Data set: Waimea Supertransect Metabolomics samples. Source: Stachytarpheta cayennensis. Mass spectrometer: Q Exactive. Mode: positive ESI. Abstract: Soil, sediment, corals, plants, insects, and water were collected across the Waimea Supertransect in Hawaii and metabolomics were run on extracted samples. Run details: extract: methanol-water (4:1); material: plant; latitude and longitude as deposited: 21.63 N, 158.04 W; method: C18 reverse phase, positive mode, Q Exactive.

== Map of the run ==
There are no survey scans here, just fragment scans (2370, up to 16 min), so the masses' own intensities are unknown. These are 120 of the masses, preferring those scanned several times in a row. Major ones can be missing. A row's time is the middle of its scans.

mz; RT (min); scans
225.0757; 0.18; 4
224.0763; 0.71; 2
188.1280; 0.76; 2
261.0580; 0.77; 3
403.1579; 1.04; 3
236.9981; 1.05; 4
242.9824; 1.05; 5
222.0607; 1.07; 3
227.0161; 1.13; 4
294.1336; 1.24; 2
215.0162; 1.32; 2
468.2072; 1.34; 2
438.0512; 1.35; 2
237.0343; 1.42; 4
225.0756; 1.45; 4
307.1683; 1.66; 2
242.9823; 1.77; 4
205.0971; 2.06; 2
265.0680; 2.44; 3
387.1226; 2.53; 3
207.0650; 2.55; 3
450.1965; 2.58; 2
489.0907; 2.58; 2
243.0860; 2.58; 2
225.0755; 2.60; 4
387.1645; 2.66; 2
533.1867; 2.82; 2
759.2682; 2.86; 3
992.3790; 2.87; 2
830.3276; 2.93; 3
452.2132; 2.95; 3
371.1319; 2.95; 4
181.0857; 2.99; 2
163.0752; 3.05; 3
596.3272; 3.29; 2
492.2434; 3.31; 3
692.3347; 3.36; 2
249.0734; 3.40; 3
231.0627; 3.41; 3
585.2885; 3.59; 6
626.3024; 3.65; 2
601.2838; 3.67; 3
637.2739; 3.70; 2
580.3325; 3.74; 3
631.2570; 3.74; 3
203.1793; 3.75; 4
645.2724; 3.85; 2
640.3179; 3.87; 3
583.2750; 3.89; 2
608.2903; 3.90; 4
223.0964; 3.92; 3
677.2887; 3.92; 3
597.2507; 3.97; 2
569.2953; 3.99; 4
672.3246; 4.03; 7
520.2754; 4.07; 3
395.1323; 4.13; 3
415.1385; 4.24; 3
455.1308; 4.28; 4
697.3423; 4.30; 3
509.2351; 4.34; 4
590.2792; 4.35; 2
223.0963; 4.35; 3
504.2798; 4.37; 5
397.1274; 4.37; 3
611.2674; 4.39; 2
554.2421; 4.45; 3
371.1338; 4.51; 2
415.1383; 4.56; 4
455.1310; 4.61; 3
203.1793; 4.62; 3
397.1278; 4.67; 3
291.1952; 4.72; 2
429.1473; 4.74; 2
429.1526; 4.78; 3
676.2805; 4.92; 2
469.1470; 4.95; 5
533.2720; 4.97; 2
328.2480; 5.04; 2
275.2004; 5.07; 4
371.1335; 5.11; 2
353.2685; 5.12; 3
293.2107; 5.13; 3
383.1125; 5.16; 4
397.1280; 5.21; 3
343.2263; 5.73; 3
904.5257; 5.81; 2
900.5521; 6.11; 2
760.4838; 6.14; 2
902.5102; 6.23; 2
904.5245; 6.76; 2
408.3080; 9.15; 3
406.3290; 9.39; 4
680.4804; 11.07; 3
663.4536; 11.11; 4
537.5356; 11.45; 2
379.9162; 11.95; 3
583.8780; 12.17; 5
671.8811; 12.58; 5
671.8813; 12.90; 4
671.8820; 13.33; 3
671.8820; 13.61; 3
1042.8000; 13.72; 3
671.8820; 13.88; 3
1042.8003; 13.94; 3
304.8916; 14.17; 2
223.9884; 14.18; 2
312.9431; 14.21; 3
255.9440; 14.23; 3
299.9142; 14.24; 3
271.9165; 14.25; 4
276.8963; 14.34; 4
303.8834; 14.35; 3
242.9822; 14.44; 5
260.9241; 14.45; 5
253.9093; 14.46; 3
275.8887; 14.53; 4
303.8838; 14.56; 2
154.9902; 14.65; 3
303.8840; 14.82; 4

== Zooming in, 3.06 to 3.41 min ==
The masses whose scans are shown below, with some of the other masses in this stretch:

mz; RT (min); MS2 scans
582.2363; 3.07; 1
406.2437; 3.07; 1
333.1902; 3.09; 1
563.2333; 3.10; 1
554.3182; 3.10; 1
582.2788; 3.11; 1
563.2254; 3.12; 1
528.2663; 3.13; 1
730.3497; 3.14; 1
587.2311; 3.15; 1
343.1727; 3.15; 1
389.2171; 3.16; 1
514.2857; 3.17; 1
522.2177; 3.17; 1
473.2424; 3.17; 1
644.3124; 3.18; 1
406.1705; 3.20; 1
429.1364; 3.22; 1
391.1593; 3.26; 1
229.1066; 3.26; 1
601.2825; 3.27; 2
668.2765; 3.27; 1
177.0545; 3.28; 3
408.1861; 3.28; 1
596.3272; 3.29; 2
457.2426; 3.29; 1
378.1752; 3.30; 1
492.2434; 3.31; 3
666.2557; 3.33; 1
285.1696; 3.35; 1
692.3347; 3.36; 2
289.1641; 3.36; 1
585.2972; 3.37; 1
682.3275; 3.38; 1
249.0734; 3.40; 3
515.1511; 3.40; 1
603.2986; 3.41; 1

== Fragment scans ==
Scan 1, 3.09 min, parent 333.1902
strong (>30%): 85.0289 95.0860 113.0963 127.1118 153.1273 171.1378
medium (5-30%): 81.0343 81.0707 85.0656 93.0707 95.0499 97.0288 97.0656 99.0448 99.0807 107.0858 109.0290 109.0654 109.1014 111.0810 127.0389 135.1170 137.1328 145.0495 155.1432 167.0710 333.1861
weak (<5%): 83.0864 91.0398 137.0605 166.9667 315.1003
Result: Assigned product ions: 153.1273 C10H17O+, 113.0963 C7H13O+, 95.0860 C7H11+. Ion formula C16H29O7+; adduct and structure open.

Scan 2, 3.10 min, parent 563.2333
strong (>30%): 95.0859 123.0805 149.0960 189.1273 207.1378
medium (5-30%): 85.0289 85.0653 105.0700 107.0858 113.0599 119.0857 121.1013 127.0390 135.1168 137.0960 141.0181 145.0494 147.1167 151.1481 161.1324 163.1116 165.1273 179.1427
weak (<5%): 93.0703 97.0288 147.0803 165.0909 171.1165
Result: Peaks explained: 207.1378 C13H19O2+, 95.0859 C7H11+. Ion formula C25H39O14+; adduct and structure open.

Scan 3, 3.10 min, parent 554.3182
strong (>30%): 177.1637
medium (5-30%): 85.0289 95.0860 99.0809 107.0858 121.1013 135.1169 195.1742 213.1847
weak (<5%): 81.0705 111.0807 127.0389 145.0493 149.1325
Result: Assigned product ions: 177.1637 C13H21+, 121.1013 C9H13+. C25H48NO12+; most likely C25H44O12 as [M+NH4]+. No structure assigned.

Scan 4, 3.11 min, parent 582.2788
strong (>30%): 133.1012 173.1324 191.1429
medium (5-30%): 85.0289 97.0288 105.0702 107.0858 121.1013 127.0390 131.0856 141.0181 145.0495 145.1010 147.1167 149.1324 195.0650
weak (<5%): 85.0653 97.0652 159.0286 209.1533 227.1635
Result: Low-mass fragments fit 173.1324 C13H17+, 141.0181 C6H5O4+, 133.1012 C10H13+, 107.0858 C8H11+, 85.0289 C4H5O2+.

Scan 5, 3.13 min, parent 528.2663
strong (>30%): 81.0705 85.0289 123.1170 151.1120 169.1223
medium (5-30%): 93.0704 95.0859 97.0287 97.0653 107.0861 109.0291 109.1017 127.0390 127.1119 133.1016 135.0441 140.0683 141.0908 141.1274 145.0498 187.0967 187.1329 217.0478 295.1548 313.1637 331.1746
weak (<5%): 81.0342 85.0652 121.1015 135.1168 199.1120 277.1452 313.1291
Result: Peaks explained: 187.1329 C10H19O3+, 169.1223 C10H17O2+, 151.1120 C10H15O+, 123.1170 C9H15+, 85.0289 C4H5O2+, 81.0705 C6H9+. C22H42NO13+; most likely C22H38O13 as [M+NH4]+. No structure assigned.
Ranked candidates for C22H38O13 [M+NH4]+: CC(=CCCC(C)CCO)C(=O)OCC1OC(OC2OC(CO)C(O)C(O)C2O)C(O)C(O)C1O (in silico) (0.11); other (0.89)

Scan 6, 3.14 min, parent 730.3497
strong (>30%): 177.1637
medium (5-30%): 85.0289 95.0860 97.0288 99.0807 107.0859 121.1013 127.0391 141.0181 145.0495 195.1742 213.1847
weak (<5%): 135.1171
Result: Fragments: 213.1847 C13H25O2+, 177.1637 C13H21+. C31H56NO18+; most likely C31H52O18 as [M+NH4]+. No structure assigned.

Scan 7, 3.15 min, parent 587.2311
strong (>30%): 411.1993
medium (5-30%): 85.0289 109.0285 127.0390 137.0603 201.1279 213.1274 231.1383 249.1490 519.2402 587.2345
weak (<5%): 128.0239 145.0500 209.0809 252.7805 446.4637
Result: C25H40NaO14+; most likely C25H40O14 as [M+Na]+. No structure assigned. This scan alone may not settle the call.

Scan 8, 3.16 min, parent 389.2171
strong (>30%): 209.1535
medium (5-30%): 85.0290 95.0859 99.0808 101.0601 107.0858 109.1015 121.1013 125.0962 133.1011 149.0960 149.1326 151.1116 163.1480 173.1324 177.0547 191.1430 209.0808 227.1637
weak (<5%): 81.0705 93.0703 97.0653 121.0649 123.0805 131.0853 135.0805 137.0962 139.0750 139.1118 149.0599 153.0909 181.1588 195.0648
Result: Peaks explained: 209.1535 C13H21O2+, 191.1430 C13H19O+, 149.0960 C10H13O+, 99.0808 C6H11O+. C19H33O8+; most likely C19H32O8 as [M+H]+. No structure assigned. Likely class: Fatty Acyls.

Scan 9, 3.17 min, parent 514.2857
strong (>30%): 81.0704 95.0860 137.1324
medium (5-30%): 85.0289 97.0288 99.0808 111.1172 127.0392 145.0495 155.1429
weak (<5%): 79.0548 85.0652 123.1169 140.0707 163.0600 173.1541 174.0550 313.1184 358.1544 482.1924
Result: Assigned product ions: 155.1429 C10H19O+, 145.0495 C6H9O4+, 137.1324 C10H17+, 95.0860 C7H11+, 85.0289 C4H5O2+, 81.0704 C6H9+. C22H44NO12+; most likely C22H40O12 as [M+NH4]+. No structure assigned.

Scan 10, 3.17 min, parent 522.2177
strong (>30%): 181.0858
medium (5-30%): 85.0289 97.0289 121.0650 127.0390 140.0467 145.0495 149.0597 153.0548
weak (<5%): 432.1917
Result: Fragments: 181.0858 C10H13O3+, 149.0597 C9H9O2+, 85.0289 C4H5O2+. [M+NH4]+ of C22H32O13; a weak lead is C=CCc1cc(OC)c(OC2OC(CO)C(O)C(O)C2O)c(OC2OC(CO)C(O)C(O)C2O)c1 or something close to it. Likely class: Organooxygen compounds.

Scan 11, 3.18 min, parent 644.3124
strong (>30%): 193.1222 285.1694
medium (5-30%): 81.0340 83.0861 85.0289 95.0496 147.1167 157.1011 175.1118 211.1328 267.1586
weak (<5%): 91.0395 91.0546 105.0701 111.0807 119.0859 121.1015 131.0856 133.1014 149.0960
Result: C27H50NO16+; most likely C27H46O16 as [M+NH4]+. No structure assigned.

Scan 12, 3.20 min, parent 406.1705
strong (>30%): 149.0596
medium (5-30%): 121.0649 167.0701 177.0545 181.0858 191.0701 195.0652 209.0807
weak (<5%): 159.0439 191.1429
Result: Peaks explained: 181.0858 C10H13O3+, 149.0596 C9H9O2+. [M+NH4]+ of Geniposide (C17H24O10); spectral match. COC(=O)C1=COC(OC2OC(CO)C(O)C(O)C2O)C2C(CO)=CCC12 Regioisomers cannot be ruled out by MS2. (Lipids and lipid-like molecules / Prenol lipids)

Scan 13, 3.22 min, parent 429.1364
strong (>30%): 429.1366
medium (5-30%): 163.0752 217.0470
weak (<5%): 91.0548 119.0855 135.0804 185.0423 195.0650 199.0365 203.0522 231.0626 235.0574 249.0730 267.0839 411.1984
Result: Peaks explained: 249.0730 C11H14NaO5+, 217.0470 C10H10NaO4+, 163.0752 C10H11O2+. C17H26NaO11+; most likely C17H26O11 as [M+Na]+. No structure assigned. Likely class: Prenol lipids.
Ranked candidates for C17H26O11 [M+Na]+: Ipolamiide, COC(=O)C1=COC(OC2OC(CO)C(O)C(O)C2O)C2C(C)(O)CCC12O (0.08); Shanzhiside methyl ester, COC(=O)C1=COC(OC2OC(CO)C(O)C(O)C2O)C2C1C(O)CC2(C)O (0.04); other (0.88)

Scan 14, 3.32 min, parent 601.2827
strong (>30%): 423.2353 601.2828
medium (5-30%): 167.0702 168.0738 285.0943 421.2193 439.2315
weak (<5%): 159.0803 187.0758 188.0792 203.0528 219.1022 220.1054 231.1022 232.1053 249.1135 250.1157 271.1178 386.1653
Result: Peaks explained: 423.2353 C21H36NaO7+, 421.2193 C21H34NaO7+, 285.0943 C11H18NaO7+, 167.0702 C9H11O3+. C27H46NaO13+; most likely C27H46O13 as [M+Na]+. No structure assigned. Likely class: Prenol lipids.
Ranked candidates for C27H46O13 [M+Na]+: CC(=CCOC1OC(CO)C(O)C(O)C1O)CCC=C(C)C(O)CC=C(C)COC1OC(CO)C(O)C(O)C1O (in silico) (0.13); CC(=CC(O)CC(C)=CCOC1OC(CO)C(O)C(O)C1O)CCC=C(C)COC1OC(CO)C(O)C(O)C1O (in silico) (0.03); other (0.84)

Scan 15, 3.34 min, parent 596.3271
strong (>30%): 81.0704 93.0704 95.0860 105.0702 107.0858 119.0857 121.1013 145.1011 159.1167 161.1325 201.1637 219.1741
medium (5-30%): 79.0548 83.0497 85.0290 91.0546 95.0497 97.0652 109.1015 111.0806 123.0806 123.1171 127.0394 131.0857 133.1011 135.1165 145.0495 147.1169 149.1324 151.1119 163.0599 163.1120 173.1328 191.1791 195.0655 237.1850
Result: Comes out with scan 14, and the two masses fit one molecule, C27H46O13, as [M+Na]+ there and [M+NH4]+ here. The ion is then C27H50NO13+.

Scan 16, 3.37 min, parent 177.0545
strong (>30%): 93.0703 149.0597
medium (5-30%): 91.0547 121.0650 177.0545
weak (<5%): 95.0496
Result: Assigned product ions: 149.0597 C9H9O2+, 121.0650 C8H9O+, 93.0703 C7H9+. Ion formula C10H9O3+; adduct and structure open. Likely class: Benzofurans.

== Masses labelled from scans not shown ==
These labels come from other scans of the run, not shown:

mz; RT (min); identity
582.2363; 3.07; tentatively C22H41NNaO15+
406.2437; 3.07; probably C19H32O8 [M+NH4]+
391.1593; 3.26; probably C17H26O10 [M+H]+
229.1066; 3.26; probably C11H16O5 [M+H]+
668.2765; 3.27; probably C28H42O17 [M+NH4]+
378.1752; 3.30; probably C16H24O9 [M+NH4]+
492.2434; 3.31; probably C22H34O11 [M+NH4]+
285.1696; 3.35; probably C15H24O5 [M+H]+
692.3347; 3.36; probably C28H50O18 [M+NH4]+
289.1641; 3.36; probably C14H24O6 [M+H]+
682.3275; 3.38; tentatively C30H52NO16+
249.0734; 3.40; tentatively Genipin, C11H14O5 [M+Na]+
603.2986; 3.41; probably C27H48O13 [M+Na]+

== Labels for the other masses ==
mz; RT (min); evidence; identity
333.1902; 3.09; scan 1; C16H29O7+
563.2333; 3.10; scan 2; C25H39O14+
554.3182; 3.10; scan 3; probably C25H44O12 [M+NH4]+
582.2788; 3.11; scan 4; no label
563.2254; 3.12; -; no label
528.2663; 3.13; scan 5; probably C22H38O13 [M+NH4]+
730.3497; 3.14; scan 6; probably C31H52O18 [M+NH4]+
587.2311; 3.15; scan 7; probably C25H40O14 [M+Na]+
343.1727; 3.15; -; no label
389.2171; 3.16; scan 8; probably C19H32O8 [M+H]+
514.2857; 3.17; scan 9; probably C22H40O12 [M+NH4]+
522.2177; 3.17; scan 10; tentatively C=CCc1cc(OC)c(OC2OC(CO)C(O)C(O)C2O)c(OC2OC(CO)C(O)C(O)C2O)c1 or an isomer, C22H32O13 [M+NH4]+
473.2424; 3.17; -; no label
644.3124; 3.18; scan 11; probably C27H46O16 [M+NH4]+
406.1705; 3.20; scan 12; putatively Geniposide or an isomer, C17H24O10 [M+NH4]+
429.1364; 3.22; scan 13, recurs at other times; probably C17H26O11 [M+Na]+ (perhaps background, or a peak's tail)
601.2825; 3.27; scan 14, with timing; probably [M+Na]+ of the molecule that gives 596.3272 (C27H46O13)
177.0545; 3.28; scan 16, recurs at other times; C10H9O3+ (perhaps background, or a peak's tail)
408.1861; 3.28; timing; probably [M+NH4]+ of the molecule that gives 391.1593 (C17H26O10)
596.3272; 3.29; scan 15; probably C27H46O13 [M+NH4]+
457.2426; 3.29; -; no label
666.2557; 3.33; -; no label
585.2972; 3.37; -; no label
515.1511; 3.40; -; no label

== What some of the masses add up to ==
- At 3.26 min, 2 masses probably come from one molecule, C17H26O10: 391.1593 [M+H]+ and 408.1861 [M+NH4]+.
- At 3.29 min, 2 masses probably come from one molecule, C27H46O13: 596.3272 [M+NH4]+ and 601.2825 [M+Na]+.